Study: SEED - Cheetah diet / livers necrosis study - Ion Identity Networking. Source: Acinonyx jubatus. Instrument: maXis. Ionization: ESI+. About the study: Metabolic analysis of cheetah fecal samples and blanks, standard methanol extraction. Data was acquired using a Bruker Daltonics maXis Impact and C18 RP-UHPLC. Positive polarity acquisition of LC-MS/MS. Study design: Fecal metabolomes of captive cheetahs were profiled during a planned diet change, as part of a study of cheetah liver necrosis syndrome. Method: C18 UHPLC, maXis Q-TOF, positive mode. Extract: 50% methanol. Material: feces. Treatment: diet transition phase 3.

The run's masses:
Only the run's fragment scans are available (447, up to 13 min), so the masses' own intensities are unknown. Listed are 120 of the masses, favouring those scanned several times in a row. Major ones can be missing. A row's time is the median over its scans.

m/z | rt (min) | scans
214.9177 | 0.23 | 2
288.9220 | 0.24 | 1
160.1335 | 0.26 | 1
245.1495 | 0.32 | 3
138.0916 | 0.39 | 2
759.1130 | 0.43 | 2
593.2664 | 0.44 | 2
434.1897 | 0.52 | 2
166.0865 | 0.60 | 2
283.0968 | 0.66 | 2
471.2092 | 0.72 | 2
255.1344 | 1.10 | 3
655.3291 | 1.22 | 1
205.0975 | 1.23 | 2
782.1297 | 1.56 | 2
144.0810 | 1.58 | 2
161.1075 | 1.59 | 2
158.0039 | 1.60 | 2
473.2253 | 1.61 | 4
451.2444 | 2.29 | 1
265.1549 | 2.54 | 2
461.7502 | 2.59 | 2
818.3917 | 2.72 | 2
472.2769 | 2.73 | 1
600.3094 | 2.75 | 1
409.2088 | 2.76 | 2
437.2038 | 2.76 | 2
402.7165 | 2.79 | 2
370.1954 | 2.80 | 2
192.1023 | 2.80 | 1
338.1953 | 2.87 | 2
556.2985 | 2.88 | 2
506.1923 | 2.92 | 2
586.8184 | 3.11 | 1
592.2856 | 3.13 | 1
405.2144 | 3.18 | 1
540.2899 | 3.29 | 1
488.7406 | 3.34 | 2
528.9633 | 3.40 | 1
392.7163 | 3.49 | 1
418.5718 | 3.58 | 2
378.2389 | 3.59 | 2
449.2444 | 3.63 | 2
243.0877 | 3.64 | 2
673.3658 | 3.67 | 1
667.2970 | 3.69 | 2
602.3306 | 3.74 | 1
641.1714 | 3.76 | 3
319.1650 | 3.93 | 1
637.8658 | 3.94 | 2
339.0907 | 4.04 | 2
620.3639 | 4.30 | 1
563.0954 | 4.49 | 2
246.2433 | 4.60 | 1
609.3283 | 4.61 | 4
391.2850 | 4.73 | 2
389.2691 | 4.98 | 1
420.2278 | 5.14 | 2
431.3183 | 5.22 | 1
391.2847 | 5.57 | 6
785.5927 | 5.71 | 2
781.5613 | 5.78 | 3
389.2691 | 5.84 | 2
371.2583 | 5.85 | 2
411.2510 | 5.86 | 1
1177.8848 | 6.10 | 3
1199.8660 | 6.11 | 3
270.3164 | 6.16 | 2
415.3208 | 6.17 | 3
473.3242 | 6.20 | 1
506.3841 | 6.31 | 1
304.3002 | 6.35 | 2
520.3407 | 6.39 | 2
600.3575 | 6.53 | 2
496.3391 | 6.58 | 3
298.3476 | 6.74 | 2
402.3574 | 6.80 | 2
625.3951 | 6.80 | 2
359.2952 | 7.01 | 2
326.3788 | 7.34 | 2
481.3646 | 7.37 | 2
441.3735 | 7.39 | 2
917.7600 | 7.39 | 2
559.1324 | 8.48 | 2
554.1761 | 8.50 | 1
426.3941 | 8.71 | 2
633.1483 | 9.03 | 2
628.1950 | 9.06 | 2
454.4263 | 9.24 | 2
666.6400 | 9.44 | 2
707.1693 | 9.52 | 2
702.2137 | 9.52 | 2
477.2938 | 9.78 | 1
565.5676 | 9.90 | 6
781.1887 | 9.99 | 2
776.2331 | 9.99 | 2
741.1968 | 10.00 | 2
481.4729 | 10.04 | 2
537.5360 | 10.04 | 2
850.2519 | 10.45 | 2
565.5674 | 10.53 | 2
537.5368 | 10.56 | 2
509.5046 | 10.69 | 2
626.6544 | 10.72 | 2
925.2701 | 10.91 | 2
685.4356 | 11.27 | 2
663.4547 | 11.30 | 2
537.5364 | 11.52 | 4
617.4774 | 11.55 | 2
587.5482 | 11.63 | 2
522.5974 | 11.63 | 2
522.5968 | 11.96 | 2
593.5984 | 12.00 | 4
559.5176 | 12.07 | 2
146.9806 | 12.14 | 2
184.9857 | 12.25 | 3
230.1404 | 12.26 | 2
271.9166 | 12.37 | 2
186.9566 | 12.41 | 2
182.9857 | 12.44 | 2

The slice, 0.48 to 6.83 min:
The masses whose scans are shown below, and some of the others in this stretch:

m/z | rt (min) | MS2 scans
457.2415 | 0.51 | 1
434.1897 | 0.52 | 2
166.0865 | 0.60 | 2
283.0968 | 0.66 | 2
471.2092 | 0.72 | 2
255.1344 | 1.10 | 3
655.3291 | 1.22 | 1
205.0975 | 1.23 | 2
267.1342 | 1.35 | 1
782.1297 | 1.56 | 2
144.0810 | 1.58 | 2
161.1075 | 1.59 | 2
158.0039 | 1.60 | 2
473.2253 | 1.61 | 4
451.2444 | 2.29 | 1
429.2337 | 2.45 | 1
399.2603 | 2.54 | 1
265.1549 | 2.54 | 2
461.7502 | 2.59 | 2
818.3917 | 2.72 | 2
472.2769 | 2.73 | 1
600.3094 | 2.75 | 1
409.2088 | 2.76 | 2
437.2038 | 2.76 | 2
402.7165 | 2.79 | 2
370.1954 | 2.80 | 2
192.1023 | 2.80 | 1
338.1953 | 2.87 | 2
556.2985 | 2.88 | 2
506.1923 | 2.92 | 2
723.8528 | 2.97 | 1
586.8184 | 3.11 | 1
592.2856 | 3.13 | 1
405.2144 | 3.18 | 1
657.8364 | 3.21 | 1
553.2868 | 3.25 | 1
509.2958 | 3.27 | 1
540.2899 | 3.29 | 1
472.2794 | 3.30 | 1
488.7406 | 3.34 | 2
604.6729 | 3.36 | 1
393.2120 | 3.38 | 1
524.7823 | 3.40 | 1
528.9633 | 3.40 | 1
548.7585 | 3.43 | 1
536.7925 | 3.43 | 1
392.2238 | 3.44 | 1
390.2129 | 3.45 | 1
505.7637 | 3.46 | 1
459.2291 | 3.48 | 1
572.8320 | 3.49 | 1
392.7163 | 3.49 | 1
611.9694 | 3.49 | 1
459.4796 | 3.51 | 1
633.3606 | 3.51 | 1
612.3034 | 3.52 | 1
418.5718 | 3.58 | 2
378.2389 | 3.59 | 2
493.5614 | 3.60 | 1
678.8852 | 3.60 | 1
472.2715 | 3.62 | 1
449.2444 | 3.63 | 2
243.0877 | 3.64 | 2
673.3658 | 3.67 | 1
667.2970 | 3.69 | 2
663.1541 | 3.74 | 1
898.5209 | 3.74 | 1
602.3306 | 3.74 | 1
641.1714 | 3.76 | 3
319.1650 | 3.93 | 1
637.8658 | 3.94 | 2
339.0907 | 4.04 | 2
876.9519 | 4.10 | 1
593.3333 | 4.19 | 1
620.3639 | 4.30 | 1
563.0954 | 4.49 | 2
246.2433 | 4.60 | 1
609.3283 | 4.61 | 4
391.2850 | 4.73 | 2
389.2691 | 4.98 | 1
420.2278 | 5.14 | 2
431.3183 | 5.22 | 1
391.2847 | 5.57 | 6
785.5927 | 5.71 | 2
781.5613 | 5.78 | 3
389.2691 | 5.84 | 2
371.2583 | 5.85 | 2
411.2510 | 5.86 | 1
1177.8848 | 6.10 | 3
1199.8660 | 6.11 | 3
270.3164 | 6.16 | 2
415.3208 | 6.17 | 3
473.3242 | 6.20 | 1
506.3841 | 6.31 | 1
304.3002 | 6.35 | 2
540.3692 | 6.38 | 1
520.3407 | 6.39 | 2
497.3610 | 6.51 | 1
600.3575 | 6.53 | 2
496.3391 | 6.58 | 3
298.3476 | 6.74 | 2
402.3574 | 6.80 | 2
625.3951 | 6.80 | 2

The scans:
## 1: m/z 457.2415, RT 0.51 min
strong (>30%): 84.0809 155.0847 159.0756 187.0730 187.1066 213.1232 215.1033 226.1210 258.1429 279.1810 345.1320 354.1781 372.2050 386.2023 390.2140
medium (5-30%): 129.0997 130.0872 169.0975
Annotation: Small ions: 169.0975 C8H13N2O2+, 130.0872 C6H12NO2+, 84.0809 C5H10N+.

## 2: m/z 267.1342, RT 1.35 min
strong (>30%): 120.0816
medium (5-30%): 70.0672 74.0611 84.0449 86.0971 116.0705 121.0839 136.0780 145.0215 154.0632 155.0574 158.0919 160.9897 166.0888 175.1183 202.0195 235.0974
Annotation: Assigned product ions: 120.0816 C8H10N+, 86.0971 C5H12N+, 74.0611 C3H8NO+. Ion C13H19N2O4+, likely [M+H]+ of C13H18N2O4; structure open. Estimated probability 0.97. Likely class: Carboxylic acids and derivatives.

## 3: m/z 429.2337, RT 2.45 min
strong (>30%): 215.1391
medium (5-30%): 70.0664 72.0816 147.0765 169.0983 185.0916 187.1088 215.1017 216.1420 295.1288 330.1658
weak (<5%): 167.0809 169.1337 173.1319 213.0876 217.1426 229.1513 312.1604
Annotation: Peaks explained: 215.1391 C10H19N2O3+, 185.0916 C8H13N2O3+, 169.0983 C8H13N2O2+. Ion C19H33N4O7+, likely [M+H]+ of C19H32N4O7; structure open. Estimated probability 0.96. Likely class: Polypeptides.
Structure candidates for C19H32N4O7 [M+H]+, most likely first: CC(C)C(N)C(=O)NC(CC(=O)O)C(=O)N1CCCC1C(=O)NC(C(=O)O)C(C)C (in silico) (0.22); not listed (0.78)

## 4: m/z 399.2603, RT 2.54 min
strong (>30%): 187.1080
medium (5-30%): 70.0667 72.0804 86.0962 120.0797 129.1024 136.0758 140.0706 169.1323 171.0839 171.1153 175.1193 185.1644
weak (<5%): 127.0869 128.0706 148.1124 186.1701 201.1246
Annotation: Ion C19H35N4O5+, likely [M+H]+ of C19H34N4O5; structure open. Estimated probability 0.94. Likely class: Polypeptides.
Structure candidates for C19H34N4O5 [M+H]+, most likely first: CC(C)CC(N)C(=O)NC(C(=O)N1CCCC1C(=O)NC(C)C(=O)O)C(C)C (in silico) (0.05); CCC(C)C(N)C(=O)NC(C(=O)N1CCCC1C(=O)NC(C)C(=O)O)C(C)C (in silico) (0.05); CCC(C)C(NC(=O)C(N)C(C)C)C(=O)N1CCCC1C(=O)NC(C)C(=O)O (in silico) (0.03); not listed (0.87)

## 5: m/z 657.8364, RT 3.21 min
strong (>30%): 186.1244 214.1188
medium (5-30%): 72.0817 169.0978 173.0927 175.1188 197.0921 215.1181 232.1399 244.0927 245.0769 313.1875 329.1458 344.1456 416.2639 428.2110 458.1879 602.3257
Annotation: Small ions: 173.0927 C7H13N2O3+, 169.0978 C8H13N2O2+.

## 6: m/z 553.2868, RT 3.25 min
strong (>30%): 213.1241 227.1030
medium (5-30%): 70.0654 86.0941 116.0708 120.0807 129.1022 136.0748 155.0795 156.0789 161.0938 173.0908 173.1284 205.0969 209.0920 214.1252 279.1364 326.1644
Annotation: Small ions: 120.0807 C8H10N+, 116.0708 C5H10NO2+, 70.0654 C4H8N+.

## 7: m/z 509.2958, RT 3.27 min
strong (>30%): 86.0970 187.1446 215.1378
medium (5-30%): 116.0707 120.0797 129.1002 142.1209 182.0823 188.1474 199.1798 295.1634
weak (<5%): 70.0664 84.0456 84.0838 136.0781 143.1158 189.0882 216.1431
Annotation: Ion C25H41N4O7+, likely [M+H]+ of C25H40N4O7; structure open. This scan alone may not settle the call. Estimated probability 0.75.

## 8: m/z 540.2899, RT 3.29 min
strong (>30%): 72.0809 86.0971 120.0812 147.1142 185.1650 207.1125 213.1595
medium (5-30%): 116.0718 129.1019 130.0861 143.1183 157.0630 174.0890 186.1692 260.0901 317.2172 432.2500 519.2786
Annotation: Small ions: 143.1183 C7H15N2O+, 120.0812 C8H10N+, 86.0971 C5H12N+, 72.0809 C4H10N+.

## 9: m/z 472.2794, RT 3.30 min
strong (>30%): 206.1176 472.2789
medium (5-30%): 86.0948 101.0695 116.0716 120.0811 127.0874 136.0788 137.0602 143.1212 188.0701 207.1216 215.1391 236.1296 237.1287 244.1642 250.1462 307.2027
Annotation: Ion C26H38N3O5+, likely [M+H]+ of C26H37N3O5; structure open. This scan alone may not settle the call. Estimated probability 0.72.
Structure candidates for C26H37N3O5 [M+H]+, most likely first: COc1cc(CCC(=O)NCCCCNCCCNC(=O)CCc2ccc(O)cc2)ccc1O (in silico) (0.13); not listed (0.87)

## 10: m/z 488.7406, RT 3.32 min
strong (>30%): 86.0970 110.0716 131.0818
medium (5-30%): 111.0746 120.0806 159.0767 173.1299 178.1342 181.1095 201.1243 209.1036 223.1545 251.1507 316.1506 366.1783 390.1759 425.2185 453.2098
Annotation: Small ions: 159.0767 C6H11N2O3+, 131.0818 C5H11N2O2+, 120.0806 C8H10N+, 110.0716 C5H8N3+, 86.0970 C5H12N+.

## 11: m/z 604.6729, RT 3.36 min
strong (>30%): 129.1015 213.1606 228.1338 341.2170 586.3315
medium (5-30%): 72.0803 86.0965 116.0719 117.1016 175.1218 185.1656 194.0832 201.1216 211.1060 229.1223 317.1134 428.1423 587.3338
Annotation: Small ions: 86.0965 C5H12N+, 72.0803 C4H10N+.

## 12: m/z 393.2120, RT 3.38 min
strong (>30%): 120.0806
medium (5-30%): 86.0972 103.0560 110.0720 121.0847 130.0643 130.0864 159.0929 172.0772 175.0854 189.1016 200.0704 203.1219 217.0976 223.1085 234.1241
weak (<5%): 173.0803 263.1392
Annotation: Assigned ions: 234.1241 C12H16N3O2+, 217.0976 C12H13N2O2+, 120.0806 C8H10N+, 110.0720 C5H8N3+. [M+H]+ of C19H28N4O5; a weak lead is Asn-Phe-Leu, CC(C)CC(NC(=O)C(Cc1ccccc1)NC(=O)C(N)CC(N)=O)C(=O)O or something close to it. Estimated probability 0.52. Likely class: Polypeptides.
Structure candidates for C19H28N4O5 [M+H]+, most likely first: Asn-Phe-Leu, CC(C)CC(NC(=O)C(Cc1ccccc1)NC(=O)C(N)CC(N)=O)C(=O)O (0.31); Asn-Phe-Ile, CCC(C)C(NC(=O)C(Cc1ccccc1)NC(=O)C(N)CC(N)=O)C(=O)O (0.09); not listed (0.60)

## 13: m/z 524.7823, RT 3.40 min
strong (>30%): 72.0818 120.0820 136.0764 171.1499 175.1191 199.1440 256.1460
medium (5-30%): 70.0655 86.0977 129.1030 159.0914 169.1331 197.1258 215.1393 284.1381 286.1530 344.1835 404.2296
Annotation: Small ions: 171.1499 C9H19N2O+, 159.0914 C10H11N2+, 136.0764 C8H10NO+, 129.1030 C6H13N2O+, 70.0655 C4H8N+.

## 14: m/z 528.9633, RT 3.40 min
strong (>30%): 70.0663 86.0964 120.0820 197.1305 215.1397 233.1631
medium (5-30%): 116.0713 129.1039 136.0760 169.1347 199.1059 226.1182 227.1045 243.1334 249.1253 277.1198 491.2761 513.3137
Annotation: Small ions: 136.0760 C8H10NO+, 116.0713 C5H10NO2+, 86.0964 C5H12N+.

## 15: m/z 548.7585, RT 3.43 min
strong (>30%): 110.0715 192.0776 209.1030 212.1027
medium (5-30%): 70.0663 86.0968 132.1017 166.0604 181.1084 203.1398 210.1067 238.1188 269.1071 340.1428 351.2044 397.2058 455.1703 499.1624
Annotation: Small ions: 110.0715 C5H8N3+, 86.0968 C5H12N+.

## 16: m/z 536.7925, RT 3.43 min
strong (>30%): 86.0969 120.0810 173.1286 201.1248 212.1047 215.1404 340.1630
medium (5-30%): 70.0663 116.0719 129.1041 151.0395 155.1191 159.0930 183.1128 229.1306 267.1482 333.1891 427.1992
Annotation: Small ions: 120.0810 C8H10N+, 86.0969 C5H12N+.

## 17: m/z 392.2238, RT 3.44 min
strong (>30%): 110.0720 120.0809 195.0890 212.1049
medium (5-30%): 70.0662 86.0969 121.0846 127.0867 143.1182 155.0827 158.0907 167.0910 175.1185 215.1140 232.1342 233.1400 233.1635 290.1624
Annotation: Small ions: 143.1182 C7H15N2O+, 127.0867 C6H11N2O+, 120.0809 C8H10N+, 86.0969 C5H12N+.

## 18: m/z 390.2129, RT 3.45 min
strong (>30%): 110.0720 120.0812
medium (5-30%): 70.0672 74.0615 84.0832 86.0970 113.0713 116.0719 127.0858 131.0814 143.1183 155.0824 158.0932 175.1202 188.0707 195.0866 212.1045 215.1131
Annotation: Small ions: 155.0824 C7H11N2O2+, 143.1183 C7H15N2O+, 131.0814 C5H11N2O2+, 120.0812 C8H10N+, 86.0970 C5H12N+.

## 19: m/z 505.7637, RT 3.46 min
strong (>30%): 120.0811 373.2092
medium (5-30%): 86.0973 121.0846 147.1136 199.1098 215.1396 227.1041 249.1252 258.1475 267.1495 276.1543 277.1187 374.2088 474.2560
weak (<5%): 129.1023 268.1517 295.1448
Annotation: Small ions: 147.1136 C6H15N2O2+, 120.0811 C8H10N+.

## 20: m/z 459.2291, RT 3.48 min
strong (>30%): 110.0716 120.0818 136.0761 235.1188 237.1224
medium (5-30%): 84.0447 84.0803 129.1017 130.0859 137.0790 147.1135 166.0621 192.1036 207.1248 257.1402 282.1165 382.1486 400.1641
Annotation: Small ions: 147.1135 C6H15N2O2+, 136.0761 C8H10NO+, 110.0716 C5H8N3+, 84.0447 C4H6NO+.

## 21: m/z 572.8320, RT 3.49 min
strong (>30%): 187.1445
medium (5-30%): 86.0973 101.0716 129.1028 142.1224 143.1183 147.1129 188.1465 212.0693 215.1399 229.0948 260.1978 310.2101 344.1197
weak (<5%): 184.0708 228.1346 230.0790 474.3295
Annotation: Small ions: 147.1129 C6H15N2O2+, 143.1183 C7H15N2O+, 129.1028 C6H13N2O+, 101.0716 C4H9N2O+.

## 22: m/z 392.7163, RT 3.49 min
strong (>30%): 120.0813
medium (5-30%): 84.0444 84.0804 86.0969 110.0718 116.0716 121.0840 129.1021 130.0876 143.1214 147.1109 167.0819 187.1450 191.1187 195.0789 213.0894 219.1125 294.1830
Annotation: Small ions: 167.0819 C8H11N2O2+, 120.0813 C8H10N+, 110.0718 C5H8N3+, 86.0969 C5H12N+, 84.0804 C5H10N+.

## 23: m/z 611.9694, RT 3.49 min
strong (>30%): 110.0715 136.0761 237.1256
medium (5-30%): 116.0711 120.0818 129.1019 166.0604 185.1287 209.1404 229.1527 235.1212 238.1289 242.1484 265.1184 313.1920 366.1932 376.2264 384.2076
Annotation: Small ions: 136.0761 C8H10NO+, 116.0711 C5H10NO2+, 110.0715 C5H8N3+.

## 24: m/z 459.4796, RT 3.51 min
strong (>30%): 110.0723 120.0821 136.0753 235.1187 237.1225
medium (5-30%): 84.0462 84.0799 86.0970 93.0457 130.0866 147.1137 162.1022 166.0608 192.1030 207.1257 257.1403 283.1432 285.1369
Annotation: Small ions: 166.0608 C7H8N3O2+, 147.1137 C6H15N2O2+, 130.0866 C6H12NO2+, 86.0970 C5H12N+.

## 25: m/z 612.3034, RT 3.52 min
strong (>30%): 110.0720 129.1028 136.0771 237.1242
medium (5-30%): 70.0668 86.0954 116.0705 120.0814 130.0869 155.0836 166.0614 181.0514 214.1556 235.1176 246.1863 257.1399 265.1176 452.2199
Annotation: Small ions: 130.0869 C6H12NO2+, 129.1028 C6H13N2O+, 120.0814 C8H10N+, 116.0705 C5H10NO2+.

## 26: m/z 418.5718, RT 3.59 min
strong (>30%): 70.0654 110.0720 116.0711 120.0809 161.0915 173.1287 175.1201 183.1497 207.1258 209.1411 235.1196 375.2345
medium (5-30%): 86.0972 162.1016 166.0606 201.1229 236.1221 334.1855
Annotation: Small ions: 173.1287 C8H17N2O2+, 120.0809 C8H10N+, 116.0711 C5H10NO2+, 86.0972 C5H12N+, 70.0654 C4H8N+.

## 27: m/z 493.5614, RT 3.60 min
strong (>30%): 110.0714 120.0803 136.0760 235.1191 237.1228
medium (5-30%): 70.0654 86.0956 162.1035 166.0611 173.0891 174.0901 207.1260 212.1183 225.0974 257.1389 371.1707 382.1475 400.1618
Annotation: Small ions: 136.0760 C8H10NO+, 110.0714 C5H8N3+, 70.0654 C4H8N+.

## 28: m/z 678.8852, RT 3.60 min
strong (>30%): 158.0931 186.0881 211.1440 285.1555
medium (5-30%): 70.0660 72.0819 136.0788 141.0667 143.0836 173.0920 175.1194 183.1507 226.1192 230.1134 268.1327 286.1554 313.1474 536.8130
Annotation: Small ions: 173.0920 C7H13N2O3+, 158.0931 C6H12N3O2+, 141.0667 C6H9N2O2+.

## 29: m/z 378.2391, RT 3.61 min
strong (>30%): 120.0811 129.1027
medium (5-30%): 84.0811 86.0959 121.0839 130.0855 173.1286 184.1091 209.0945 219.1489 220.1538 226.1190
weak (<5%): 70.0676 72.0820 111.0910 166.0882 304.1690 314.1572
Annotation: Assigned product ions: 129.1027 C6H13N2O+, 120.0811 C8H10N+. [M+H]+ of C20H31N3O4; a weak lead is Val-Leu-Phe, CC(C)CC(NC(=O)C(N)C(C)C)C(=O)NC(Cc1ccccc1)C(=O)O or something close to it. Estimated probability 0.51.

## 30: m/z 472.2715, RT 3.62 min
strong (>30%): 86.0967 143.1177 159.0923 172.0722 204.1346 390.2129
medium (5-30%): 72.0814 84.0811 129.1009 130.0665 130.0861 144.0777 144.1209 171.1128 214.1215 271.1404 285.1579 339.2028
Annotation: Small ions: 172.0722 C6H10N3O3+, 159.0923 C10H11N2+, 86.0967 C5H12N+, 84.0811 C5H10N+, 72.0814 C4H10N+.

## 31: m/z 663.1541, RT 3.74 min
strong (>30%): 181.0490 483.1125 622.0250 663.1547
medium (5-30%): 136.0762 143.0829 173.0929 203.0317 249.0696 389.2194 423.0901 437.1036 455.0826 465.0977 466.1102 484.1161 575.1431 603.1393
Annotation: Small ions: 173.0929 C7H13N2O3+, 136.0762 C8H10NO+.

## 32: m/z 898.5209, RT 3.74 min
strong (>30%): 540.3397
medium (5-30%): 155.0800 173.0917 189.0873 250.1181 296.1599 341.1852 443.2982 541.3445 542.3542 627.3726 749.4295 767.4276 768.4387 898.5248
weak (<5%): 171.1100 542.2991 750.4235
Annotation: Tentative composition C41H72N9O13+. Estimated probability 0.57.

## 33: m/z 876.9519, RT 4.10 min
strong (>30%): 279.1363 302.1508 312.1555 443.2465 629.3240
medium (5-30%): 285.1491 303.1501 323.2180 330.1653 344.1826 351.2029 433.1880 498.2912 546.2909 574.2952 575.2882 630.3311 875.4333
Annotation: No annotation.

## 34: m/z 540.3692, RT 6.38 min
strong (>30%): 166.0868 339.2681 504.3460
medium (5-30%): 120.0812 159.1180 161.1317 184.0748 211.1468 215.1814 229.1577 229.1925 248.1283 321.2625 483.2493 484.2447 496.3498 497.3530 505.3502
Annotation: Likely Phe-DCA, CC(CCC(=O)NC(Cc1ccccc1)C(=O)O)C1CCC2C3CCC4CC(O)CCC4(C)C3CC(O)C12C or a close isomer (C33H49NO5, [M+H]+). Estimated probability 0.88. Likely class: Steroids and steroid derivatives. This scan alone may not settle the call.
Structure candidates for C33H49NO5 [M+H]+, most likely first: Phe-DCA, CC(CCC(=O)NC(Cc1ccccc1)C(=O)O)C1CCC2C3CCC4CC(O)CCC4(C)C3CC(O)C12C (0.33); Phenylalanine conjugated chenodeoxycholic acid, CC(CCC(=O)NC(Cc1ccccc1)C(=O)O)C1CCC2C3C(O)CC4CC(O)CCC4(C)C3CCC12C (0.08); not listed (0.59)

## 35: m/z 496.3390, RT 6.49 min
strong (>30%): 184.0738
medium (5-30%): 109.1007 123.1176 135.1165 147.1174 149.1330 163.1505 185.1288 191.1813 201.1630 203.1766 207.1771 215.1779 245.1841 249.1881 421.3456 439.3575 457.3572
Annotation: Ion formula C24H51NO7P+; adduct and structure open. This scan alone may not settle the call. Estimated probability 0.96.

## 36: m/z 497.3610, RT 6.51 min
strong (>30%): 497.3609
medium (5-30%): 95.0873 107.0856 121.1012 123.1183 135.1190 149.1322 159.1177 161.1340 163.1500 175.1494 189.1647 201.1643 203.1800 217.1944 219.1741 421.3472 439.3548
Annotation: Small ions: 159.1177 C12H15+, 149.1322 C11H17+, 121.1012 C9H13+, 107.0856 C8H11+.

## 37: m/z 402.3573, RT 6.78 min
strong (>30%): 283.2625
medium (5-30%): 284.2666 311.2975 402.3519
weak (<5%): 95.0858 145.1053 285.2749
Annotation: Ion formula C23H48NO4+; adduct and structure open.

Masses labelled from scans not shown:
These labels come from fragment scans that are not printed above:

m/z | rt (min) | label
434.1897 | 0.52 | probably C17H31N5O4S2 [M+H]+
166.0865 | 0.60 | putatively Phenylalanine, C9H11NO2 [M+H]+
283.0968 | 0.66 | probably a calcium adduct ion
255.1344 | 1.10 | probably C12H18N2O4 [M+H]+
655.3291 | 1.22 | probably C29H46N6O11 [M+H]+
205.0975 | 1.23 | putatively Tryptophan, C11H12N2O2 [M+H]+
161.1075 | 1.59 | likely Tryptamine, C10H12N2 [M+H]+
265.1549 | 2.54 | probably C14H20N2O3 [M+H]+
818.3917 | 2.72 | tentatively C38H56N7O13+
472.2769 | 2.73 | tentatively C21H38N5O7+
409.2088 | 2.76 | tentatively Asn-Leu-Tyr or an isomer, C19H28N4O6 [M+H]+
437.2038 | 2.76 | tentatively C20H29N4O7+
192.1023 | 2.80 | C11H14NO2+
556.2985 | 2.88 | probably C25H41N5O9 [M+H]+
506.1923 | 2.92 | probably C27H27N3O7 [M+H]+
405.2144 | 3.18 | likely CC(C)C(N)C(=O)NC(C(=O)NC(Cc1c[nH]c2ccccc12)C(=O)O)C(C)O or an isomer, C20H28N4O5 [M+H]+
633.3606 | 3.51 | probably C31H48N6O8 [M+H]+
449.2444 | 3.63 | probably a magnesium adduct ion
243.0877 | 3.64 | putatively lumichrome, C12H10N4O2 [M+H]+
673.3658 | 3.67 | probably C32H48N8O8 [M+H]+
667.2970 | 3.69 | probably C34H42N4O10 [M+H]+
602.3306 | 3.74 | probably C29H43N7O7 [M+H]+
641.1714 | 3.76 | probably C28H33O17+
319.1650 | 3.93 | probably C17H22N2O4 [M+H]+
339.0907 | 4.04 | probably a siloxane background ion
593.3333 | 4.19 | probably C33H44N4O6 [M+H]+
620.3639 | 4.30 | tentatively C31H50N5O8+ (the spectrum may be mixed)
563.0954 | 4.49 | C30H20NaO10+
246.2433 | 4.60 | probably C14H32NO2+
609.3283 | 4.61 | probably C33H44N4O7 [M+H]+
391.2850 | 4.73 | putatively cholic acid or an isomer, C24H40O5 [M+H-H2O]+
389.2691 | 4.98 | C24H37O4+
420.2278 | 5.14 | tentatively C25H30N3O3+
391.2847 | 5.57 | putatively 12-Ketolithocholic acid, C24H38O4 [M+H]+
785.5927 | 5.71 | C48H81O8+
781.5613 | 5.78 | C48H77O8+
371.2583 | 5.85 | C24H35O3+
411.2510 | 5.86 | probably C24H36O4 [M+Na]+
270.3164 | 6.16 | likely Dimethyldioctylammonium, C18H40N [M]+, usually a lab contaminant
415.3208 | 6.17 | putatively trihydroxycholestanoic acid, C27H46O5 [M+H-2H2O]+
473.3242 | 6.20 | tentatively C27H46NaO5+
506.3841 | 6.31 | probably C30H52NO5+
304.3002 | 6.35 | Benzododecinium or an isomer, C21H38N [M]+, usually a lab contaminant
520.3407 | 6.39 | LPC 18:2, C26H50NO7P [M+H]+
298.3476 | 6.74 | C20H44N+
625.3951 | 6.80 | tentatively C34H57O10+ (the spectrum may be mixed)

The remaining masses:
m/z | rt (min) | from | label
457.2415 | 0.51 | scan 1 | unassigned
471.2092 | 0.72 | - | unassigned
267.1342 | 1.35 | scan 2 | probably C13H18N2O4 [M+H]+
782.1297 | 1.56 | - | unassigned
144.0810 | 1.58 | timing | probably [M+H-NH3]+ of the molecule that gives 161.1075 (likely Tryptamine)
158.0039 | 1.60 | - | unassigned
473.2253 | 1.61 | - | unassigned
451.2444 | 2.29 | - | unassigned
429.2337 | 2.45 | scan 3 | probably C19H32N4O7 [M+H]+
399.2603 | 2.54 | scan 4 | probably C19H34N4O5 [M+H]+
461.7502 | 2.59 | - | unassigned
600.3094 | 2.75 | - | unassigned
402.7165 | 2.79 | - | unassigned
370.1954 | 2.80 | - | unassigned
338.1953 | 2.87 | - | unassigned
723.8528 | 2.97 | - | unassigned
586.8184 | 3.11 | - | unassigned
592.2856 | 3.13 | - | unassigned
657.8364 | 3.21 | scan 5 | unassigned
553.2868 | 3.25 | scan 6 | unassigned
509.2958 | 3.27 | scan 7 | probably C25H40N4O7 [M+H]+
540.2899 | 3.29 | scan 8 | unassigned
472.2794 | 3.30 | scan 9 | probably C26H37N3O5 [M+H]+
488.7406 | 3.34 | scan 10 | unassigned
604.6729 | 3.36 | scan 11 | unassigned
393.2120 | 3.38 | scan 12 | tentatively Asn-Phe-Leu or an isomer, C19H28N4O5 [M+H]+
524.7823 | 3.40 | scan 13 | unassigned
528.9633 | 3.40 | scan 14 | unassigned
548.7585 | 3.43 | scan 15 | unassigned
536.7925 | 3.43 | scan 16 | unassigned
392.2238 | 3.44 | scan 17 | unassigned
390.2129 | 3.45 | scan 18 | unassigned
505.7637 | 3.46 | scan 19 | unassigned
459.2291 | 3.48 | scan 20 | unassigned
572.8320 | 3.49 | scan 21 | unassigned
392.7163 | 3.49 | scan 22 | unassigned
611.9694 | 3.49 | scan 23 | unassigned
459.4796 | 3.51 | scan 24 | unassigned
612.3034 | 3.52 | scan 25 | unassigned
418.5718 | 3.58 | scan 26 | unassigned
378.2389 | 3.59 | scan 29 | tentatively Val-Leu-Phe or an isomer, C20H31N3O4 [M+H]+
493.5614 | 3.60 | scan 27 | unassigned
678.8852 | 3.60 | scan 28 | unassigned
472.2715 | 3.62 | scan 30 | unassigned
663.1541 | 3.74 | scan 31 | unassigned
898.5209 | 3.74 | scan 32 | tentatively C41H72N9O13+
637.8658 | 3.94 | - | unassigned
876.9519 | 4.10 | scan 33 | unassigned
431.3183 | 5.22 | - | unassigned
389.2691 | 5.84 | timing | probably [M+H]+ of the molecule that gives 411.2510 (C24H36O4)
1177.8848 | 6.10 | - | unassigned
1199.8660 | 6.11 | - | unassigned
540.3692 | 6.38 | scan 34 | likely Phe-DCA or an isomer, C33H49NO5 [M+H]+
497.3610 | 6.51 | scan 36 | unassigned
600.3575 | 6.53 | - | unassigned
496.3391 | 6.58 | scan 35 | probably C24H51NO7P+
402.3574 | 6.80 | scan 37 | probably C23H48NO4+

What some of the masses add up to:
- At 1.59 min, 2 masses probably come from one molecule, likely Tryptamine (C10H12N2): 161.1075 [M+H]+ and 144.0810 [M+H-NH3]+.
- At 5.86 min, 2 masses probably come from one molecule, C24H36O4: 411.2510 [M+Na]+ and 389.2691 [M+H]+.